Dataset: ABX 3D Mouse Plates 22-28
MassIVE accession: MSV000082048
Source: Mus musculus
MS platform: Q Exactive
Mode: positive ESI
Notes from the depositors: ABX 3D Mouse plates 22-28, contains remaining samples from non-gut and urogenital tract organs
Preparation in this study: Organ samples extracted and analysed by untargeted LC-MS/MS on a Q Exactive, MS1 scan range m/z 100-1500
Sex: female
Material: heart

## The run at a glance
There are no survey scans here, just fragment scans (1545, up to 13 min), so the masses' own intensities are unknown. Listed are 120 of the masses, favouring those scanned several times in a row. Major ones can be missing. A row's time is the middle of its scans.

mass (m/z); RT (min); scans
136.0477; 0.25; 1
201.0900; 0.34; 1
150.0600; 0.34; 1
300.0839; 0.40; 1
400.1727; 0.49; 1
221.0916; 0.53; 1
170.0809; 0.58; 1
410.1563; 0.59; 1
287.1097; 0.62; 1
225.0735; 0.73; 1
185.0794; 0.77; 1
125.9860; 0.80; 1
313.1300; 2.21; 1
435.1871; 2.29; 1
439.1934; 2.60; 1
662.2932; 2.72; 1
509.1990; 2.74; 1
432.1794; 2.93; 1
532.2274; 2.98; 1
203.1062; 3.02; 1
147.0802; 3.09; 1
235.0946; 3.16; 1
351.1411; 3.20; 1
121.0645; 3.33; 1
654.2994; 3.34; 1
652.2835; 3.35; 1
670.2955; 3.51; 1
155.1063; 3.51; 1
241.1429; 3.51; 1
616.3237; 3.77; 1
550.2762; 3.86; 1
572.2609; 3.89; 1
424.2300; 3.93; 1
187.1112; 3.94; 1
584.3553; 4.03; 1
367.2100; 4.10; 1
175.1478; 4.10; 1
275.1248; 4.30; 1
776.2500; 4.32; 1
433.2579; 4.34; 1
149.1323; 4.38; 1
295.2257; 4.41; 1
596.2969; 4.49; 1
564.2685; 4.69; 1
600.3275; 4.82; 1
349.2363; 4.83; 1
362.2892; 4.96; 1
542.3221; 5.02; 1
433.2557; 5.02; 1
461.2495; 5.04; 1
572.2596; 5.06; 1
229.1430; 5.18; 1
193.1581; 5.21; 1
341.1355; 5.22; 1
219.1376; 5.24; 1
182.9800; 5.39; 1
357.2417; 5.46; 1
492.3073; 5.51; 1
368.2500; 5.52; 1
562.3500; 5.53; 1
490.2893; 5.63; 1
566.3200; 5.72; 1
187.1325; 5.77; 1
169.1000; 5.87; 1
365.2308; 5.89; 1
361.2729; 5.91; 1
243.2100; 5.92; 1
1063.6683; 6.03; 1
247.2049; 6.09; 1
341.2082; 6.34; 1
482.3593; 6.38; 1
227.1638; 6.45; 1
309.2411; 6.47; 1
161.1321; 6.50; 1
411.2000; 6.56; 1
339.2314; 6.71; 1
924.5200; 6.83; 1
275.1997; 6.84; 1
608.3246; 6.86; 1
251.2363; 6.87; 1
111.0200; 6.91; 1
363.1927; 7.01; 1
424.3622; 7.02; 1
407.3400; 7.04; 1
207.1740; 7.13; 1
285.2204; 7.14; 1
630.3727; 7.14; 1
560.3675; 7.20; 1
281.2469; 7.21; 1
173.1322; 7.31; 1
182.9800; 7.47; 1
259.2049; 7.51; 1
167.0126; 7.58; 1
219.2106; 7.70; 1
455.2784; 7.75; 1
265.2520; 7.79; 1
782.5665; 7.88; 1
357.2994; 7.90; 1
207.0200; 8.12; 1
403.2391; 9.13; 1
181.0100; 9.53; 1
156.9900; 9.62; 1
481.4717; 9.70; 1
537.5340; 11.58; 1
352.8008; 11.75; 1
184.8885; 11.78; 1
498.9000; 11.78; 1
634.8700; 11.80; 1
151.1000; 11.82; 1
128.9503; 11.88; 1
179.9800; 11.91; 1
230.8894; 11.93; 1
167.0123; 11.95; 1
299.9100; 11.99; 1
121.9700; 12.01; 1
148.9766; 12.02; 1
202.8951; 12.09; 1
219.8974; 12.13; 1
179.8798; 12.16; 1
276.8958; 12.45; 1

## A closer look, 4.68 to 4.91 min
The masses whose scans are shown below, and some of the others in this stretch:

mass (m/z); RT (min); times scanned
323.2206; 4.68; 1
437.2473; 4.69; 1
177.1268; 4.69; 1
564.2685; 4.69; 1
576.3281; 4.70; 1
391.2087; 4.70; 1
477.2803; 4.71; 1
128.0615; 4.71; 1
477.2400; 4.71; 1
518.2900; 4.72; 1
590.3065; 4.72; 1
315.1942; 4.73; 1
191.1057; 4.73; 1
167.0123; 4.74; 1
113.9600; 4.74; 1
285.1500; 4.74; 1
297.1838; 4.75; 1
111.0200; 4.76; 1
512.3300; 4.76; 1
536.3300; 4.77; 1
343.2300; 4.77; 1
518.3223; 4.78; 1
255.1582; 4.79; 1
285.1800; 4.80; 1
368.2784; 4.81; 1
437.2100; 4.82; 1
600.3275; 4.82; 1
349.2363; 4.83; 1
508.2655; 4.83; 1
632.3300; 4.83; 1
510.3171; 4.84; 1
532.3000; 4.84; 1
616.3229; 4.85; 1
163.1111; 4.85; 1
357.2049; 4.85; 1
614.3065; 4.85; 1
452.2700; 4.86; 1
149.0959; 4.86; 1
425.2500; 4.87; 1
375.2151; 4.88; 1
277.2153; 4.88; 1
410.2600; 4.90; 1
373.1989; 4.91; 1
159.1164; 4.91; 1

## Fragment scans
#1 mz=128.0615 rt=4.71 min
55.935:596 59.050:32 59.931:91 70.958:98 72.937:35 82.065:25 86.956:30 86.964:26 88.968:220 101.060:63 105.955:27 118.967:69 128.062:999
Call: Likely inorganic or metal-containing ion.

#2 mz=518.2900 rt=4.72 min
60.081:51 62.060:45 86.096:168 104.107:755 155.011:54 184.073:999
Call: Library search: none. No formula scored well. Fragments with one fitting formula: 104.107 C5H14NO+, 86.096 C5H12N+, 60.081 C3H10N+. Commonly read as 104.107 (choline), though other structures fit.

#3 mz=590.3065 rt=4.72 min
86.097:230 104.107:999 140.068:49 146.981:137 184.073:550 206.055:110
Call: Tentative composition C28H49NO10P+. This scan alone may not settle the call.
Peak formulas, by exact mass:
- 86.097: C5H12N+
- 104.107: C5H14NO+
- 184.073: C5H15NO4P+

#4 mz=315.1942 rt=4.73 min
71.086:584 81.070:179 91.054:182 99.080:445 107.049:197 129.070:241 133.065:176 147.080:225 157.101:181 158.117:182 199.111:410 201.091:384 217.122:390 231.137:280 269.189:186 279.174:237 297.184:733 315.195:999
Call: The ion is C20H27O3+.
Peak formulas, by exact mass:
- 71.086: C5H11+
- 81.070: C6H9+
- 91.054: C7H7+
- 99.080: C6H11O+
- 107.049: C7H7O+
- 129.070: C10H9+
- 133.065: C9H9O+
- 147.080: C10H11O+
- 157.101: C12H13+
- 199.111: C14H15O+
- 201.091: C13H13O2+
- 217.122: C14H17O2+
- 231.137: C15H19O2+
- 269.189: C19H25O+
- 279.174: C20H23O+
- 297.184: C20H25O2+
- 315.195: precursor

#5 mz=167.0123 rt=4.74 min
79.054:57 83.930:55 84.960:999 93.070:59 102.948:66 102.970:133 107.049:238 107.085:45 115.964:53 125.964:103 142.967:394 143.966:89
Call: Likely inorganic or metal-containing ion.

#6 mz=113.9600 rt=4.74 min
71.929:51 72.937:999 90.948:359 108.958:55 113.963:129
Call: Likely inorganic or metal-containing ion.

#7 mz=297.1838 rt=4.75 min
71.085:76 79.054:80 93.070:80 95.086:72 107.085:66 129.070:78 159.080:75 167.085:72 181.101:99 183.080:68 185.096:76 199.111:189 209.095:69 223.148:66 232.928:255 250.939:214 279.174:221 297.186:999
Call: Tentative composition C20H25O2+.
Peak formulas, by exact mass:
- 71.085: C5H11+
- 79.054: C6H7+
- 93.070: C7H9+
- 95.086: C7H11+
- 107.085: C8H11+
- 129.070: C10H9+
- 159.080: C11H11O+
- 167.085: C13H11+
- 181.101: C14H13+
- 183.080: C13H11O+
- 185.096: C13H13O+
- 199.111: C14H15O+
- 209.095: C15H13O+
- 223.148: C17H19+
- 279.174: C20H23O+
- 297.186: precursor

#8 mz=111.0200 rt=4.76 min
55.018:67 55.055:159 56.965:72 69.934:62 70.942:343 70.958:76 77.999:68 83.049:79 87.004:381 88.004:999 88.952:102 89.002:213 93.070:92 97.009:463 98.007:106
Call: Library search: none. No formula scored well. Fragments with one fitting formula: 55.018 C3H3O+.

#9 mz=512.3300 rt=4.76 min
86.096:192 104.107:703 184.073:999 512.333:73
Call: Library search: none. No formula scored well. Fragments with one fitting formula: 104.107 C5H14NO+, 86.096 C5H12N+. Commonly read as 104.107 (choline), though other structures fit.

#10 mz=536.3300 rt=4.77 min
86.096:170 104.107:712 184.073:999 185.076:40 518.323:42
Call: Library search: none. Tentative formulas, best first: C28H46N3O7+ 0.09. Fragments with one fitting formula: 104.107 C5H14NO+, 86.096 C5H12N+. Commonly read as 104.107 (choline), though other structures fit.

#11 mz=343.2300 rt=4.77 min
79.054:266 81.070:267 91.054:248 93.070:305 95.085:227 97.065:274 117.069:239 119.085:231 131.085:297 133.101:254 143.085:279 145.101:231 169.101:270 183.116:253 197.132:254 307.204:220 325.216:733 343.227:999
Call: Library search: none. No formula scored well. Fragments with one fitting formula: 143.085 C11H11+, 133.101 C10H13+, 131.085 C10H11+, 119.085 C9H11+, 117.069 C9H9+, 97.065 C6H9O+, 95.085 C7H11+, 93.070 C7H9+, 91.054 C7H7+, 81.070 C6H9+, 79.054 C6H7+. Commonly read as 91.054 (benzyl or tropylium), though other structures fit.

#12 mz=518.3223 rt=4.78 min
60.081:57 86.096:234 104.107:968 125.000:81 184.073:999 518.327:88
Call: Level 3: LPC 18:3 | C26H48NO7P | [M+H]+.
Peak formulas, by exact mass:
- 60.081: C3H10N+
- 86.096: C5H12N+
- 104.107: C5H14NO+
- 125.000: C2H6O4P+
- 184.073: C5H15NO4P+
- 518.327: precursor

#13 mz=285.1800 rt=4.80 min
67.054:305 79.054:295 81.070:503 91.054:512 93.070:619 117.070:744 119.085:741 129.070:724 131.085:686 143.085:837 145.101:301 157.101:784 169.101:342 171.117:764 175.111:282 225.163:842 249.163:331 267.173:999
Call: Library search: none. No formula scored well. Fragments with one fitting formula: 119.085 C9H11+, 93.070 C7H9+, 91.054 C7H7+, 81.070 C6H9+, 79.054 C6H7+, 67.054 C5H7+. Commonly read as 91.054 (benzyl or tropylium), though other structures fit.

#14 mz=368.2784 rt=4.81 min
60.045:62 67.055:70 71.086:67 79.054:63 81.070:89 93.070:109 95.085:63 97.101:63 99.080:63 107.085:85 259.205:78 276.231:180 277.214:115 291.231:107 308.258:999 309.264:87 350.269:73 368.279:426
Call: The ion is C21H38NO4+.
Peak formulas, by exact mass:
- 60.045: C2H6NO+
- 67.055: C5H7+
- 71.086: C5H11+
- 79.054: C6H7+
- 81.070: C6H9+
- 93.070: C7H9+
- 95.085: C7H11+
- 97.101: C7H13+
- 99.080: C6H11O+
- 107.085: C8H11+
- 259.205: C18H27O+
- 276.231: C18H30NO+
- 291.231: C19H31O2+
- 308.258: C19H34NO2+
- 350.269: C21H36NO3+
- 368.279: precursor

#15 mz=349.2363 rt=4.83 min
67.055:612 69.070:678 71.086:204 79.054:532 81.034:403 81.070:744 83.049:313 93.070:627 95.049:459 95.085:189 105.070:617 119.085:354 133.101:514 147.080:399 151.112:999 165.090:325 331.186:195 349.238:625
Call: The ion is C21H33O4+.
Peak formulas, by exact mass:
- 67.055: C5H7+
- 69.070: C5H9+
- 71.086: C5H11+
- 79.054: C6H7+
- 81.034: C5H5O+
- 81.070: C6H9+
- 83.049: C5H7O+
- 93.070: C7H9+
- 95.049: C6H7O+
- 95.085: C7H11+
- 105.070: C8H9+
- 119.085: C9H11+
- 133.101: C10H13+
- 147.080: C10H11O+
- 151.112: C10H15O+
- 165.090: C10H13O2+
- 349.238: precursor

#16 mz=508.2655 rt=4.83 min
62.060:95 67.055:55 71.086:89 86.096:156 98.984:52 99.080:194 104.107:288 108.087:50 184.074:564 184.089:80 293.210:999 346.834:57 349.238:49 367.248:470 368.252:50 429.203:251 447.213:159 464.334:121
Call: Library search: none. Tentative formulas, best first: C23H43NO9P+ 0.36. Neutral losses: C2H8NO4P to 367.248. Fragments with one fitting formula: 104.107 C5H14NO+, 99.080 C6H11O+, 86.096 C5H12N+, 71.086 C5H11+, 67.055 C5H7+, 62.060 C2H8NO+. Commonly read as 104.107 (choline), though other structures fit.

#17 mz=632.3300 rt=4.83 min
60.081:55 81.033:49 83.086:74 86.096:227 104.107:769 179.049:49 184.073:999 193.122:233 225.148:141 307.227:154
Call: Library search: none. No formula scored well. Fragments with one fitting formula: 104.107 C5H14NO+, 86.096 C5H12N+, 83.086 C6H11+, 60.081 C3H10N+. Commonly read as 104.107 (choline), though other structures fit.

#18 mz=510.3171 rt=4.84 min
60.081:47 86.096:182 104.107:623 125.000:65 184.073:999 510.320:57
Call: A weak lead: LPC 16:1;O, C24H48NO8P, [M+H]+.
Peak formulas, by exact mass:
- 60.081: C3H10N+
- 86.096: C5H12N+
- 104.107: C5H14NO+
- 125.000: C2H6O4P+
- 184.073: C5H15NO4P+
- 510.320: precursor

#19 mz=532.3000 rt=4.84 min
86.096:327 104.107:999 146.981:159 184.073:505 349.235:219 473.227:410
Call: Elutes with scan 18, and together they fit one molecule, C24H48NO8P, as [M+H]+ there and [M+Na]+ here. That would make the ion C24H48NNaO8P+.
Peak formulas, by exact mass:
- 86.096: C5H12N+
- 104.107: C5H14NO+
- 146.981: C2H5NaO4P+
- 349.235: C19H34NaO4+
- 473.227: C21H39NaO8P+

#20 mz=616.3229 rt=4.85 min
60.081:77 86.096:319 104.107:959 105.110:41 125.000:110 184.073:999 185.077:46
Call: A weak lead: LPC 22:6;O3, C30H50NO10P, [M+H]+.
Peak formulas, by exact mass:
- 60.081: C3H10N+
- 86.096: C5H12N+
- 104.107: C5H14NO+
- 125.000: C2H6O4P+
- 184.073: C5H15NO4P+

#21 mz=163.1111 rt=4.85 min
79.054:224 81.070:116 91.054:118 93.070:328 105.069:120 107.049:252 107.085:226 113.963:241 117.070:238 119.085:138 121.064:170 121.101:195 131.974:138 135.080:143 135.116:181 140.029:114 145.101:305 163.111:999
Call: The ion is C11H15O+.
Peak formulas, by exact mass:
- 79.054: C6H7+
- 81.070: C6H9+
- 91.054: C7H7+
- 93.070: C7H9+
- 105.069: C8H9+
- 107.049: C7H7O+
- 107.085: C8H11+
- 117.070: C9H9+
- 119.085: C9H11+
- 121.064: C8H9O+
- 121.101: C9H13+
- 135.080: C9H11O+
- 135.116: C10H15+
- 145.101: C11H13+
- 163.111: precursor

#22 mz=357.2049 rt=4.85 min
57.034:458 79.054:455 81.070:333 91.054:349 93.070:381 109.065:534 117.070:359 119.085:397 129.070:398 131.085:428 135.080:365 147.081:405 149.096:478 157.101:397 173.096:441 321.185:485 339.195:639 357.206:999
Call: The ion is C22H29O4+.
Peak formulas, by exact mass:
- 57.034: C3H5O+
- 79.054: C6H7+
- 81.070: C6H9+
- 91.054: C7H7+
- 93.070: C7H9+
- 109.065: C7H9O+
- 117.070: C9H9+
- 119.085: C9H11+
- 129.070: C10H9+
- 131.085: C10H11+
- 135.080: C9H11O+
- 147.081: C10H11O+
- 149.096: C10H13O+
- 157.101: C12H13+
- 173.096: C12H13O+
- 321.185: C22H25O2+
- 339.195: C22H27O3+
- 357.206: precursor

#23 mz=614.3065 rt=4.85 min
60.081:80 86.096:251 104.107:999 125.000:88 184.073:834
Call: Tentative composition C30H49NO10P+. Likely class: Glycerophospholipids.
Peak formulas, by exact mass:
- 60.081: C3H10N+
- 86.096: C5H12N+
- 104.107: C5H14NO+
- 125.000: C2H6O4P+
- 184.073: C5H15NO4P+

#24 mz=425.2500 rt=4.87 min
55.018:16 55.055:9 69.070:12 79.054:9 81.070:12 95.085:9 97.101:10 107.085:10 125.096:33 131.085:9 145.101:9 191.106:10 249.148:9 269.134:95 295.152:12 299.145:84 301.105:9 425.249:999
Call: Likely formula C21H38O7 ([M+Na]+, ion C21H38NaO7+).
Peak formulas, by exact mass:
- 55.018: C3H3O+
- 55.055: C4H7+
- 69.070: C5H9+
- 79.054: C6H7+
- 81.070: C6H9+
- 95.085: C7H11+
- 97.101: C7H13+
- 107.085: C8H11+
- 125.096: C8H13O+
- 131.085: C10H11+
- 145.101: C11H13+
- 191.106: C12H15O2+
- 295.152: C14H24NaO5+
- 299.145: C13H24NaO6+
- 425.249: precursor

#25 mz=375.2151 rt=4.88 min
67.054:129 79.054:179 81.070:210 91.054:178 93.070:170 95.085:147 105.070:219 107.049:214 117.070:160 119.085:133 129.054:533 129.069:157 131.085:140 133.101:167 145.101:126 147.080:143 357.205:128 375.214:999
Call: Tentative composition C20H32NaO5+.
Peak formulas, by exact mass:
- 67.054: C5H7+
- 79.054: C6H7+
- 81.070: C6H9+
- 91.054: C7H7+
- 93.070: C7H9+
- 95.085: C7H11+
- 105.070: C8H9+
- 107.049: C7H7O+
- 117.070: C9H9+
- 119.085: C9H11+
- 129.054: C6H9O3+
- 129.069: C10H9+
- 131.085: C10H11+
- 133.101: C10H13+
- 145.101: C11H13+
- 147.080: C10H11O+
- 375.214: precursor

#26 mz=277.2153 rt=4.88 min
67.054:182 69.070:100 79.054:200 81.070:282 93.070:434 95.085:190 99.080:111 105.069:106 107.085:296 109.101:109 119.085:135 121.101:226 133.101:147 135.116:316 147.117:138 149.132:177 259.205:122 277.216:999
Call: The ion is C18H29O2+.
Peak formulas, by exact mass:
- 67.054: C5H7+
- 69.070: C5H9+
- 79.054: C6H7+
- 81.070: C6H9+
- 93.070: C7H9+
- 95.085: C7H11+
- 99.080: C6H11O+
- 105.069: C8H9+
- 107.085: C8H11+
- 109.101: C8H13+
- 119.085: C9H11+
- 121.101: C9H13+
- 133.101: C10H13+
- 135.116: C10H15+
- 147.117: C11H15+
- 149.132: C11H17+
- 259.205: C18H27O+
- 277.216: precursor

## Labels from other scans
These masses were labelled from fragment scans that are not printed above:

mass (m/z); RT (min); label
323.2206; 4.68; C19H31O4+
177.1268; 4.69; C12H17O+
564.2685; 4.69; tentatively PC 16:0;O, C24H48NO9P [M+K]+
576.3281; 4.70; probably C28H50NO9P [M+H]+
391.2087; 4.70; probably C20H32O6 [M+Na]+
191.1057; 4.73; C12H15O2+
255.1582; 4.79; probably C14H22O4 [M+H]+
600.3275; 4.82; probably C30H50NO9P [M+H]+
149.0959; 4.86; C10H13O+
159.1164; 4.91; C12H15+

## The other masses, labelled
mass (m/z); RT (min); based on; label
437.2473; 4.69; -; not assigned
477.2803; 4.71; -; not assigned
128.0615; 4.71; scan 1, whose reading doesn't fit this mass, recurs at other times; not assigned (perhaps background, or a peak's tail)
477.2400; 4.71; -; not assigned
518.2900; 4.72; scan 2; not assigned
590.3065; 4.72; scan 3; tentatively C28H49NO10P+
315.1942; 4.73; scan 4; C20H27O3+
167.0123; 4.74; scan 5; probably an inorganic or metal-containing ion
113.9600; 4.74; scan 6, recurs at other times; probably an inorganic or metal-containing ion (perhaps background, or a peak's tail)
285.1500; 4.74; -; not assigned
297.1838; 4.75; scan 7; tentatively C20H25O2+
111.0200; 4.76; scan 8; not assigned
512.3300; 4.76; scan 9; not assigned
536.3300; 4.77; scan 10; not assigned
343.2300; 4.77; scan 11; not assigned
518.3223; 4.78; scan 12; LPC 18:3, C26H48NO7P [M+H]+
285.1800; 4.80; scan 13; not assigned
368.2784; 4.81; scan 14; C21H38NO4+
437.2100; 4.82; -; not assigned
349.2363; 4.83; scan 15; C21H33O4+
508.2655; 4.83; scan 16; not assigned
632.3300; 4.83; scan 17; not assigned
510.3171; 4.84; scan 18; tentatively LPC 16:1;O, C24H48NO8P [M+H]+
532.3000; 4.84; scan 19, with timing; probably [M+Na]+ of the molecule that gives 510.3171 (tentatively LPC 16:1;O)
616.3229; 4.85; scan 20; tentatively LPC 22:6;O3, C30H50NO10P [M+H]+
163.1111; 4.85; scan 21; C11H15O+
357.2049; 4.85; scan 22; C22H29O4+
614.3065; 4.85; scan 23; tentatively C30H49NO10P+
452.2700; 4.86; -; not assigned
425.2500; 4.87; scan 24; probably C21H38O7 [M+Na]+
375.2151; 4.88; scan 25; tentatively C20H32NaO5+
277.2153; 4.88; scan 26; C18H29O2+
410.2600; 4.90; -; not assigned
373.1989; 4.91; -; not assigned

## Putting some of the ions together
- At 4.84 min, 2 masses probably come from one molecule, tentatively LPC 16:1;O (C24H48NO8P): 510.3171 [M+H]+ and 532.3000 [M+Na]+.